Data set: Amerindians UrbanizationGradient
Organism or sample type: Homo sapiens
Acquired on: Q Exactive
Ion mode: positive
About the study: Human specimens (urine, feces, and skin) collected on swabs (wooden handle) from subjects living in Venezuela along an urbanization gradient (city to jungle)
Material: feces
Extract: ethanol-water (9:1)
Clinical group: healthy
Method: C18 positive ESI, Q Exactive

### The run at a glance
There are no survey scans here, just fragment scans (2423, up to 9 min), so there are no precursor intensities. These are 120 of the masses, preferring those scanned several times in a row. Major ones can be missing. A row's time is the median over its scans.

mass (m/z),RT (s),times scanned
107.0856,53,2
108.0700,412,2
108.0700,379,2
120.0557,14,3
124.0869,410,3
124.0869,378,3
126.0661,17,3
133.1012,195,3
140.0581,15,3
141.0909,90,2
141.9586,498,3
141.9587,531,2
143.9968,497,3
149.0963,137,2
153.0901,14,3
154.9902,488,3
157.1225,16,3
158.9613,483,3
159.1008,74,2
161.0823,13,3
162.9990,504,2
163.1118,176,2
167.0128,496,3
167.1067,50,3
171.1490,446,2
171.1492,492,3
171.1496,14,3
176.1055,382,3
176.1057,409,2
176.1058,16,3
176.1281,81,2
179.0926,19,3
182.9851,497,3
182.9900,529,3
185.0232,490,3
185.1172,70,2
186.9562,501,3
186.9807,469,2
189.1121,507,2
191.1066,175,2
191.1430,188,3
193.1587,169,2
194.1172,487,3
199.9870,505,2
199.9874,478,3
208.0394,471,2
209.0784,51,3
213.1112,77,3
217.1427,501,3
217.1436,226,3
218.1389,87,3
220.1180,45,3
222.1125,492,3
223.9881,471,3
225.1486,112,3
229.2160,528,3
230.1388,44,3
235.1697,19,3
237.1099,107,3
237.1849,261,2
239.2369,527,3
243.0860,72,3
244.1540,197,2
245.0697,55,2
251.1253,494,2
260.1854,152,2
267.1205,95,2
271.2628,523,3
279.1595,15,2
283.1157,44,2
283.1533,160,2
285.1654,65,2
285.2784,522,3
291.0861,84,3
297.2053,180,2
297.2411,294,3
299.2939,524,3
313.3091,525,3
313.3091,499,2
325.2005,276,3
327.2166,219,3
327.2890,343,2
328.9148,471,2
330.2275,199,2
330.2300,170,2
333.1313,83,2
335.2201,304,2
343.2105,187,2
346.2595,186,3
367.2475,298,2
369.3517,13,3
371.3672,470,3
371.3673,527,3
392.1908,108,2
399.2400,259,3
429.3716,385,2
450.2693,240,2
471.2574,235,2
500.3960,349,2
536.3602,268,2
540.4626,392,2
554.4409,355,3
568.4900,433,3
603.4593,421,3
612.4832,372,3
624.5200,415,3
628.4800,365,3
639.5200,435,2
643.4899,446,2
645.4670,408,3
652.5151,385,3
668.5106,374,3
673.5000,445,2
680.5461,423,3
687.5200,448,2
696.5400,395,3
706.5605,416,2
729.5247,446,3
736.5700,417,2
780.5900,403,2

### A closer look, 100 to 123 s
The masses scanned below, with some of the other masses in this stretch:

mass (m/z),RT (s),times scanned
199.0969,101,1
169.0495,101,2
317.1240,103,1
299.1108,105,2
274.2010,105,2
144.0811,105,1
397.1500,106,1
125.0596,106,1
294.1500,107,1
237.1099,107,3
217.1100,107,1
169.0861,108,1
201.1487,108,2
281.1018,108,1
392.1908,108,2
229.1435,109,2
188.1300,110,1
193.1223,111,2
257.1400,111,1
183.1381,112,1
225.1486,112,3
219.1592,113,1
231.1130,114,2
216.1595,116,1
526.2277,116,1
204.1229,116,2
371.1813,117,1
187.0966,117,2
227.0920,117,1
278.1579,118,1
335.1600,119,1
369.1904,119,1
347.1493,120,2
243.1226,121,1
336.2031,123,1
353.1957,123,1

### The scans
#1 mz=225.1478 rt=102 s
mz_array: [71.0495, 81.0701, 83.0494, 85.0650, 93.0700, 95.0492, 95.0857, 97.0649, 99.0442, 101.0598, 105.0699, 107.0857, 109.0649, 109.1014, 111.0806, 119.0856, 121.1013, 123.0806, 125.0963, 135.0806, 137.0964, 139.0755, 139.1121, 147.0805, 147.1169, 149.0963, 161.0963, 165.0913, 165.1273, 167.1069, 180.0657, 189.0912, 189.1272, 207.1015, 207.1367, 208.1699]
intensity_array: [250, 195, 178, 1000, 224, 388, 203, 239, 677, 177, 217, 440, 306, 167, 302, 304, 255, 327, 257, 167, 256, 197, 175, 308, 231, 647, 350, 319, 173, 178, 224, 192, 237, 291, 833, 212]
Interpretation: Ion C13H21O3+, likely [M+H]+ of C13H20O3; structure open.
Annotated peaks: 189.1272 = C13H17O+ (loss of 2 H2O); 167.1069 = C10H15O2+ (loss of C3H6O); 165.1273 = C11H17O+ (loss of C2H4O2); 165.0913 = C10H13O2+ (loss of C3H8O); 161.0963 = C11H13O+; 149.0963 = C10H13O+ (loss of C3H8O2); 147.1169 = C11H15+ (loss of C2H6O3); 147.0805 = C10H11O+; 139.1121 = C9H15O+ (loss of C4H6O2); 139.0755 = C8H11O2+ (loss of C5H10O); 137.0964 = C9H13O+ (loss of C4H8O2); 135.0806 = C9H11O+ (loss of C4H10O2); 119.0856 = C9H11+; 111.0806 = C7H11O+; 109.1014 = C8H13+; 109.0649 = C7H9O+; 107.0857 = C8H11+; 105.0699 = C8H9+; 101.0598 = C5H9O2+; 99.0442 = C5H7O2+; 97.0649 = C6H9O+; 95.0857 = C7H11+; 95.0492 = C6H7O+; 93.0700 = C7H9+; 85.0650 = C5H9O+; 83.0494 = C5H7O+; 81.0701 = C6H9+; 71.0495 = C4H7O+

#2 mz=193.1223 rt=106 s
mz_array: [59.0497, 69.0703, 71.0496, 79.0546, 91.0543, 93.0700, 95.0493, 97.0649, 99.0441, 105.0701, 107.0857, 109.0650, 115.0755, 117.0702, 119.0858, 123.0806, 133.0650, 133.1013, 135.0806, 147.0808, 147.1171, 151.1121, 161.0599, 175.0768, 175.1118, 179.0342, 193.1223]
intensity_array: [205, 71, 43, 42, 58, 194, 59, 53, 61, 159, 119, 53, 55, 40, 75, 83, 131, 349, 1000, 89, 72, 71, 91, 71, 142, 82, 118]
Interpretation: Composition C12H17O2+; not identified further.
Annotated peaks: 193.1223 = C12H17O2+ precursor; 175.1118 = C12H15O+ (loss of H2O); 151.1121 = C10H15O+ (loss of C2H2O); 147.1171 = C11H15+ (loss of CH2O2); 147.0808 = C10H11O+ (loss of C2H6O); 135.0806 = C9H11O+ (loss of C3H6O); 133.0650 = C9H9O+ (loss of C3H8O); 119.0858 = C9H11+ (loss of C3H6O2); 117.0702 = C9H9+ (loss of C3H8O2); 115.0755 = C6H11O2+ (loss of C6H6); 109.0650 = C7H9O+ (loss of C5H8O); 107.0857 = C8H11+ (loss of C4H6O2); 105.0701 = C8H9+ (loss of C4H8O2); 99.0441 = C5H7O2+ (loss of C7H10); 97.0649 = C6H9O+ (loss of C6H8O); 95.0493 = C6H7O+ (loss of C6H10O); 93.0700 = C7H9+; 91.0543 = C7H7+; 79.0546 = C6H7+; 71.0496 = C4H7O+; 69.0703 = C5H9+; 59.0497 = C3H7O+

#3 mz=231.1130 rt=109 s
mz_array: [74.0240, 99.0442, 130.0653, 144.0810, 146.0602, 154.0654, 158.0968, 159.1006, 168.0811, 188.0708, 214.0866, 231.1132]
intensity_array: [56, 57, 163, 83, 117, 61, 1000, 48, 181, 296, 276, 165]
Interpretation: [M+H]+ of Tetrahydroharman-3-carboxylic acid (C13H14N2O2); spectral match. CC1NC(C(=O)O)Cc2c1[nH]c1ccccc21.
Annotated peaks: 231.1132 = C13H15N2O2+ precursor; 214.0866 = C13H12NO2+ (loss of NH3); 188.0708 = C11H10NO2+ (loss of C2H5N); 168.0811 = C12H10N+ (loss of CH5NO2); 158.0968 = C11H12N+ (loss of C2H3NO2); 154.0654 = C11H8N+ (loss of C2H7NO2); 146.0602 = C9H8NO+ (loss of C4H7NO); 144.0810 = C10H10N+ (loss of C3H5NO2); 130.0653 = C9H8N+ indolylmethyl (quinolinium); 74.0240 = C2H4NO2+

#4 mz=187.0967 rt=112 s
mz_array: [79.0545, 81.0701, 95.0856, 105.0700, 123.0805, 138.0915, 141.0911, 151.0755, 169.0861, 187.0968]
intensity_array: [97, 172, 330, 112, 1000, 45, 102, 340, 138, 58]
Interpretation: Composition C9H15O4+; not identified further.
Annotated peaks: 187.0968 = C9H15O4+ precursor; 169.0861 = C9H13O3+ (loss of H2O); 151.0755 = C9H11O2+ (loss of 2 H2O); 141.0911 = C8H13O2+ (loss of CH2O2); 105.0700 = C8H9+; 95.0856 = C7H11+ (loss of C2H4O4); 81.0701 = C6H9+; 79.0545 = C6H7+

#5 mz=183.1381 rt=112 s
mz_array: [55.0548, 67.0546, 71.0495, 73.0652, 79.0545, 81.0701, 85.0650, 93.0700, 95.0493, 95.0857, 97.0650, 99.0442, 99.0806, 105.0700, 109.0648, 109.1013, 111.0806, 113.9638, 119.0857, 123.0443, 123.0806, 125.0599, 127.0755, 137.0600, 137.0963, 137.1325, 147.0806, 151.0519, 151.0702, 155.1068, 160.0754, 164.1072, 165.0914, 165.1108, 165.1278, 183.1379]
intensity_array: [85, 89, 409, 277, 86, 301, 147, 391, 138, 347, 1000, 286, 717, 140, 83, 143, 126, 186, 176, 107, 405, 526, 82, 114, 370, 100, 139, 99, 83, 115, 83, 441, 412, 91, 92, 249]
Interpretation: Composition C11H19O2+; not identified further.
Annotated peaks: 183.1379 = C11H19O2+ precursor; 165.1278 = C11H17O+ (loss of H2O); 155.1068 = C9H15O2+ (loss of C2H4); 137.1325 = C10H17+ (loss of CH2O2); 137.0963 = C9H13O+ (loss of C2H6O); 127.0755 = C7H11O2+ (loss of C4H8); 125.0599 = C7H9O2+ (loss of C4H10); 119.0857 = C9H11+; 111.0806 = C7H11O+ (loss of C4H8O); 109.1013 = C8H13+ (loss of C3H6O2); 109.0648 = C7H9O+ (loss of C4H10O); 105.0700 = C8H9+; 99.0806 = C6H11O+ (loss of C5H8O); 99.0442 = C5H7O2+ (loss of C6H12); 97.0650 = C6H9O+ (loss of C5H10O); 95.0857 = C7H11+ (loss of C4H8O2); 95.0493 = C6H7O+ (loss of C5H12O); 93.0700 = C7H9+ (loss of C4H10O2); 85.0650 = C5H9O+ (loss of C6H10O); 81.0701 = C6H9+; 79.0545 = C6H7+; 73.0652 = C4H9O+; 71.0495 = C4H7O+; 67.0546 = C5H7+; 55.0548 = C4H7+

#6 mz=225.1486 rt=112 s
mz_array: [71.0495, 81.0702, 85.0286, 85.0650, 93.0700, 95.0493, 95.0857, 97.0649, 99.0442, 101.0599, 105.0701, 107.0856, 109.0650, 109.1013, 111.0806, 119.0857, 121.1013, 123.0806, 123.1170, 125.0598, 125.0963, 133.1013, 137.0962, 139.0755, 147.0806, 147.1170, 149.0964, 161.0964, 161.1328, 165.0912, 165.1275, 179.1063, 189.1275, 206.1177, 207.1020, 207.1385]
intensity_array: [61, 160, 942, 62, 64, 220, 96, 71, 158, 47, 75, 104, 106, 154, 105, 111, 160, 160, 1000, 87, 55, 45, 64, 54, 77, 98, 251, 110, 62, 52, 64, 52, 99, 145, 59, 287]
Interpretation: Composition C13H21O3+; not identified further.
Annotated peaks: 207.1385 = C13H19O2+ (loss of H2O); 189.1275 = C13H17O+ (loss of 2 H2O); 179.1063 = C11H15O2+ (loss of C2H6O); 165.1275 = C11H17O+ (loss of C2H4O2); 165.0912 = C10H13O2+ (loss of C3H8O); 161.1328 = C12H17+ (loss of CH2O2 + H2O); 161.0964 = C11H13O+; 149.0964 = C10H13O+ (loss of C3H8O2); 147.1170 = C11H15+ (loss of C2H6O3); 147.0806 = C10H11O+; 139.0755 = C8H11O2+ (loss of C5H10O); 137.0962 = C9H13O+ (loss of C4H8O2); 125.0598 = C7H9O2+; 123.1170 = C9H15+; 119.0857 = C9H11+; 111.0806 = C7H11O+; 109.1013 = C8H13+; 109.0650 = C7H9O+; 107.0856 = C8H11+; 105.0701 = C8H9+; 101.0599 = C5H9O2+; 99.0442 = C5H7O2+; 97.0649 = C6H9O+; 95.0857 = C7H11+; 95.0493 = C6H7O+; 93.0700 = C7H9+; 85.0650 = C5H9O+; 85.0286 = C4H5O2+; 81.0702 = C6H9+; 71.0495 = C4H7O+

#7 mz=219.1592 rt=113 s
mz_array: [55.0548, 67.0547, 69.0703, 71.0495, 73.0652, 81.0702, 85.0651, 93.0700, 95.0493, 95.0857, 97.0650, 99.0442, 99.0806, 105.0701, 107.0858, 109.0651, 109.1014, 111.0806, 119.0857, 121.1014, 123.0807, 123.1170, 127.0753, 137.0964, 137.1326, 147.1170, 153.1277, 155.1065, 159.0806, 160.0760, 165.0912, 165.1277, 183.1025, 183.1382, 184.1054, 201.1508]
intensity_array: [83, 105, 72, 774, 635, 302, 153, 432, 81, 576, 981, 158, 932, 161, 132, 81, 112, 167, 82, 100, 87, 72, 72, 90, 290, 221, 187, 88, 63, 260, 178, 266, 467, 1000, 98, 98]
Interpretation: Ion C11H23O4+, likely [M+H]+ of C11H22O4; structure open.
Annotated peaks: 183.1382 = C11H19O2+ (loss of 2 H2O); 165.1277 = C11H17O+ (loss of 3 H2O); 155.1065 = C9H15O2+; 153.1277 = C10H17O+; 147.1170 = C11H15+; 137.1326 = C10H17+; 137.0964 = C9H13O+; 123.1170 = C9H15+; 119.0857 = C9H11+; 111.0806 = C7H11O+; 109.1014 = C8H13+; 109.0651 = C7H9O+; 107.0858 = C8H11+; 105.0701 = C8H9+; 99.0806 = C6H11O+; 99.0442 = C5H7O2+; 97.0650 = C6H9O+; 95.0857 = C7H11+; 95.0493 = C6H7O+; 93.0700 = C7H9+; 85.0651 = C5H9O+; 81.0702 = C6H9+; 73.0652 = C4H9O+; 71.0495 = C4H7O+; 69.0703 = C5H9+; 67.0547 = C5H7+; 55.0548 = C4H7+

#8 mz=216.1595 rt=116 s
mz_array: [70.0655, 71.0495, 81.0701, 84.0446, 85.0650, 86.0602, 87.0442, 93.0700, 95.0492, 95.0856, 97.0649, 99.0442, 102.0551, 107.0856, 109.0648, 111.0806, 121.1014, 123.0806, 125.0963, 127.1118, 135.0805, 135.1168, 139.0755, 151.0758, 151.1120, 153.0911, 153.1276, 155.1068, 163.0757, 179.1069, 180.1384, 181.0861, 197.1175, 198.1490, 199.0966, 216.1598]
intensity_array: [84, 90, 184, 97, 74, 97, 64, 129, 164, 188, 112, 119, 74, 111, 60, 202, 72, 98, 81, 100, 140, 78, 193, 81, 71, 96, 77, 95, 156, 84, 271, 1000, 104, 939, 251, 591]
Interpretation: Composition C11H22NO3+; not identified further.
Annotated peaks: 216.1598 = C11H22NO3+ precursor; 198.1490 = C11H20NO2+ (loss of H2O); 180.1384 = C11H18NO+ (loss of 2 H2O); 155.1068 = C9H15O2+ (loss of C2H7NO); 153.1276 = C10H17O+ (loss of CH5NO2); 153.0911 = C9H13O2+; 151.1120 = C10H15O+; 139.0755 = C8H11O2+; 135.0805 = C9H11O+; 127.1118 = C8H15O+ (loss of C3H7NO2); 111.0806 = C7H11O+; 109.0648 = C7H9O+; 107.0856 = C8H11+; 102.0551 = C4H8NO2+; 99.0442 = C5H7O2+; 97.0649 = C6H9O+; 95.0856 = C7H11+; 95.0492 = C6H7O+; 93.0700 = C7H9+; 87.0442 = C4H7O2+; 86.0602 = C4H8NO+; 85.0650 = C5H9O+; 84.0446 = C4H6NO+; 81.0701 = C6H9+; 71.0495 = C4H7O+; 70.0655 = C4H8N+

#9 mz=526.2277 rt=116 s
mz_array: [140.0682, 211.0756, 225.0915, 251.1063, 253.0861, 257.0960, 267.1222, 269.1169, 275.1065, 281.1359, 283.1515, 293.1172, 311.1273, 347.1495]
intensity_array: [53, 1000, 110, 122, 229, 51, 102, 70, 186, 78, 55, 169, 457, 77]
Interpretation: Ion C25H36NO11+, likely [M+NH4]+ of C25H32O11; structure open. Class: Diarylheptanoids.
Annotated peaks: 347.1495 = C19H23O6+; 275.1065 = C19H15O2+; 269.1169 = C17H17O3+; 267.1222 = C14H19O5+; 257.0960 = C19H13O+; 253.0861 = C16H13O3+; 251.1063 = C17H15O2+; 225.0915 = C15H13O2+; 211.0756 = C14H11O2+

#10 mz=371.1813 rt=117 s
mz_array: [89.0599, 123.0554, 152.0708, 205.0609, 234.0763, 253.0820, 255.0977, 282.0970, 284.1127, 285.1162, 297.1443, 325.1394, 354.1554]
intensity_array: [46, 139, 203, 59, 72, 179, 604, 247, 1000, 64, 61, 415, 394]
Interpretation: Best ion formula, uncertain: C17H27N2O7+.
Annotated peaks: 354.1554 = C17H24NO7+ (loss of NH3); 325.1394 = C15H21N2O6+ (loss of C2H6O); 297.1443 = C14H21N2O5+ (loss of C3H6O2); 284.1127 = C13H18NO6+ (loss of C4H9NO); 282.0970 = C13H16NO6+ (loss of C4H11NO); 255.0977 = C11H15N2O5+; 253.0820 = C11H13N2O5+; 152.0708 = C8H10NO2+; 123.0554 = C6H7N2O+; 89.0599 = C4H9O2+

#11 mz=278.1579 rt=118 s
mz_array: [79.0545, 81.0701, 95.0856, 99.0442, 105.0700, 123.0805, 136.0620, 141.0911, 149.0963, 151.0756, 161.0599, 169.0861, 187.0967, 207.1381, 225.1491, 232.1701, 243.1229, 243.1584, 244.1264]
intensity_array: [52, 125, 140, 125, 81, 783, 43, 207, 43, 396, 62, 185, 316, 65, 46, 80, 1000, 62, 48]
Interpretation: Ion C12H24NO6+, likely [M+NH4]+ of C12H20O6; structure open.
Annotated peaks: 243.1229 = C12H19O5+ (loss of H2O + NH3); 187.0967 = C9H15O4+ (loss of C3H9NO2); 169.0861 = C9H13O3+; 161.0599 = C10H9O2+; 151.0756 = C9H11O2+; 149.0963 = C10H13O+; 141.0911 = C8H13O2+; 105.0700 = C8H9+; 99.0442 = C5H7O2+; 95.0856 = C7H11+; 81.0701 = C6H9+; 79.0545 = C6H7+

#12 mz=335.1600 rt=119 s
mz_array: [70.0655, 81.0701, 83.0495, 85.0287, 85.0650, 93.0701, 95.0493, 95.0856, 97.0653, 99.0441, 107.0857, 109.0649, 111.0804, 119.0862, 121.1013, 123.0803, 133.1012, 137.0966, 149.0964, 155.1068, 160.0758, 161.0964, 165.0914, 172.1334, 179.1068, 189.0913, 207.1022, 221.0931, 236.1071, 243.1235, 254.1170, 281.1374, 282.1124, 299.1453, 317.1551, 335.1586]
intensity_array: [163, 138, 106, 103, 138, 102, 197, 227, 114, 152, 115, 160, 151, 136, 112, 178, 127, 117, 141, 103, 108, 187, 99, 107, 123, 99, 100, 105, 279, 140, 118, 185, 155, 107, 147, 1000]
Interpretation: Best ion formula, uncertain: C17H23N2O5+. A better scan would help confirm this.
Annotated peaks: 335.1586 = C17H23N2O5+ precursor; 282.1124 = C17H16NO3+ (loss of 2 H2O + NH3); 281.1374 = C15H21O5+ (loss of C2H2N2); 254.1170 = C16H16NO2+; 243.1235 = C12H19O5+ (loss of C5H4N2); 236.1071 = C16H14NO+; 221.0931 = C11H13N2O3+; 207.1022 = C12H15O3+; 189.0913 = C12H13O2+; 179.1068 = C11H15O2+; 172.1334 = C9H18NO2+; 165.0914 = C10H13O2+; 161.0964 = C11H13O+; 160.0758 = C10H10NO+; 155.1068 = C9H15O2+; 149.0964 = C10H13O+; 137.0966 = C9H13O+; 119.0862 = C9H11+; 111.0804 = C7H11O+; 109.0649 = C7H9O+; 107.0857 = C8H11+; 99.0441 = C5H7O2+; 97.0653 = C6H9O+; 95.0856 = C7H11+; 95.0493 = C6H7O+; 93.0701 = C7H9+; 85.0650 = C5H9O+; 85.0287 = C4H5O2+; 83.0495 = C5H7O+; 81.0701 = C6H9+; 70.0655 = C4H8N+

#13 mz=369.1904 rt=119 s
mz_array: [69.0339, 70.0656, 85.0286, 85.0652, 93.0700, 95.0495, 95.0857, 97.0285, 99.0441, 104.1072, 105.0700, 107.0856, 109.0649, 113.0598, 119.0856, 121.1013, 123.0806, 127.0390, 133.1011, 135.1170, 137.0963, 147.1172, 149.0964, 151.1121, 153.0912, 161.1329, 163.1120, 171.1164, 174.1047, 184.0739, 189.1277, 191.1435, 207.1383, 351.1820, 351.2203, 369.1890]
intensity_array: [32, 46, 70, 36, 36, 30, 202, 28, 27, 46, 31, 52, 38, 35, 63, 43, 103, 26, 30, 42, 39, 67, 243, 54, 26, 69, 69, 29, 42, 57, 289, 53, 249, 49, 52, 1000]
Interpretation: The ion is best explained as C19H29O7+.
Annotated peaks: 369.1890 = C19H29O7+ precursor; 351.1820 = C19H27O6+ (loss of H2O); 207.1383 = C13H19O2+; 191.1435 = C13H19O+; 189.1277 = C13H17O+; 174.1047 = C12H14O+•; 171.1164 = C13H15+; 163.1120 = C11H15O+; 161.1329 = C12H17+; 153.0912 = C9H13O2+; 151.1121 = C10H15O+; 149.0964 = C10H13O+; 147.1172 = C11H15+; 137.0963 = C9H13O+; 127.0390 = C6H7O3+; 119.0856 = C9H11+; 113.0598 = C6H9O2+; 109.0649 = C7H9O+; 107.0856 = C8H11+; 105.0700 = C8H9+; 99.0441 = C5H7O2+; 97.0285 = C5H5O2+; 95.0857 = C7H11+; 95.0495 = C6H7O+; 93.0700 = C7H9+; 85.0652 = C5H9O+; 85.0286 = C4H5O2+; 69.0339 = C4H5O+

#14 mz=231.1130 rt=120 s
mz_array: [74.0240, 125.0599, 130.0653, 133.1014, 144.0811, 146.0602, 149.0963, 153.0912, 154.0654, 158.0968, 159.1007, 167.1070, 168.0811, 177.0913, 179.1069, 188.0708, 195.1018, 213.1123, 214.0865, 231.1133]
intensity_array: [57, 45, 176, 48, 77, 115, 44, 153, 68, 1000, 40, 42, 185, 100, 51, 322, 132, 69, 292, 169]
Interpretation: [M+H]+ of C13H14N2O2. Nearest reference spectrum Tetrahydroharman-3-carboxylic acid, CC1NC(C(=O)O)Cc2c1[nH]c1ccccc21; the fit is partial, so an isomer is as likely. Class: Harmala alkaloids.
Annotated peaks: 231.1133 = C13H15N2O2+ precursor; 214.0865 = C13H12NO2+ (loss of NH3); 188.0708 = C11H10NO2+ (loss of C2H5N); 168.0811 = C12H10N+ (loss of CH5NO2); 158.0968 = C11H12N+ (loss of C2H3NO2); 154.0654 = C11H8N+ (loss of C2H7NO2); 146.0602 = C9H8NO+ (loss of C4H7NO); 144.0811 = C10H10N+ (loss of C3H5NO2); 130.0653 = C9H8N+; 74.0240 = C2H4NO2+

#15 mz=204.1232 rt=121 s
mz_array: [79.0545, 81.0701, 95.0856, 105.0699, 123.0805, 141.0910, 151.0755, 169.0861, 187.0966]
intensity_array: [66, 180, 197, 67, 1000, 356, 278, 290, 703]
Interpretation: Composition C9H18NO4+; not identified further.
Annotated peaks: 187.0966 = C9H15O4+ (loss of NH3); 169.0861 = C9H13O3+ (loss of H2O + NH3); 151.0755 = C9H11O2+ (loss of 2 H2O + NH3); 141.0910 = C8H13O2+ (loss of CH5NO2); 105.0699 = C8H9+; 95.0856 = C7H11+; 81.0701 = C6H9+; 79.0545 = C6H7+

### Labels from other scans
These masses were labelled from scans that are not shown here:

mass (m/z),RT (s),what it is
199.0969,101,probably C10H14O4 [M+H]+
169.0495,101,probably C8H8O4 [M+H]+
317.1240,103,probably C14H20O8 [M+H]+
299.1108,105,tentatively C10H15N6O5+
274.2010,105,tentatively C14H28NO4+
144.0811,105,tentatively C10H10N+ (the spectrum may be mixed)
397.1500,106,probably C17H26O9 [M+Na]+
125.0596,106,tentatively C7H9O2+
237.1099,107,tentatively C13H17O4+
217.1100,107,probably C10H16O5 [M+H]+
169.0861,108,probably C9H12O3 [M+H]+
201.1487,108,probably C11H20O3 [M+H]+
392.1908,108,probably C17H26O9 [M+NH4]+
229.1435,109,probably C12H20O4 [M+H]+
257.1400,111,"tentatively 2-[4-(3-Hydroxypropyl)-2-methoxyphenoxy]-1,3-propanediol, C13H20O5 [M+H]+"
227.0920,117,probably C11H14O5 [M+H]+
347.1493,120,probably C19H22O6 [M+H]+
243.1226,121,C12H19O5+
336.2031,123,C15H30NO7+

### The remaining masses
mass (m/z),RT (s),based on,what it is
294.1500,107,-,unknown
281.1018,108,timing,probably [M+H-2H2O]+ of the molecule that gives 317.1240 (C14H20O8)
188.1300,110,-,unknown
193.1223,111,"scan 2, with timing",probably [M+H-2H2O]+ of the molecule that gives 229.1435 (C12H20O4)
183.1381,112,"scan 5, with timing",probably [M+H-2H2O]+ of the molecule that gives 219.1592 (C11H22O4)
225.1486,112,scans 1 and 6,probably C13H20O3 [M+H]+
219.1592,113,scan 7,probably C11H22O4 [M+H]+
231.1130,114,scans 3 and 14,"putatively Tetrahydroharman-3-carboxylic acid, C13H14N2O2 [M+H]+"
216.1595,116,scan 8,C11H22NO3+
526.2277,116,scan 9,probably C25H32O11 [M+NH4]+
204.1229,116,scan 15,C9H18NO4+
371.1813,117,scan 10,tentatively C17H27N2O7+
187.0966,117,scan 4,C9H15O4+
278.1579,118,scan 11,probably C12H20O6 [M+NH4]+
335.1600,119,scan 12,tentatively C17H23N2O5+
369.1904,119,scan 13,C19H29O7+
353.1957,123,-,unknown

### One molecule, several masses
- At 103 s, 2 masses probably come from one molecule, C14H20O8: 317.1240 [M+H]+ and 281.1018 [M+H-2H2O]+.
- At 109 s, 2 masses probably come from one molecule, C12H20O4: 229.1435 [M+H]+ and 193.1223 [M+H-2H2O]+.
- At 113 s, 2 masses probably come from one molecule, C11H22O4: 219.1592 [M+H]+ and 183.1381 [M+H-2H2O]+.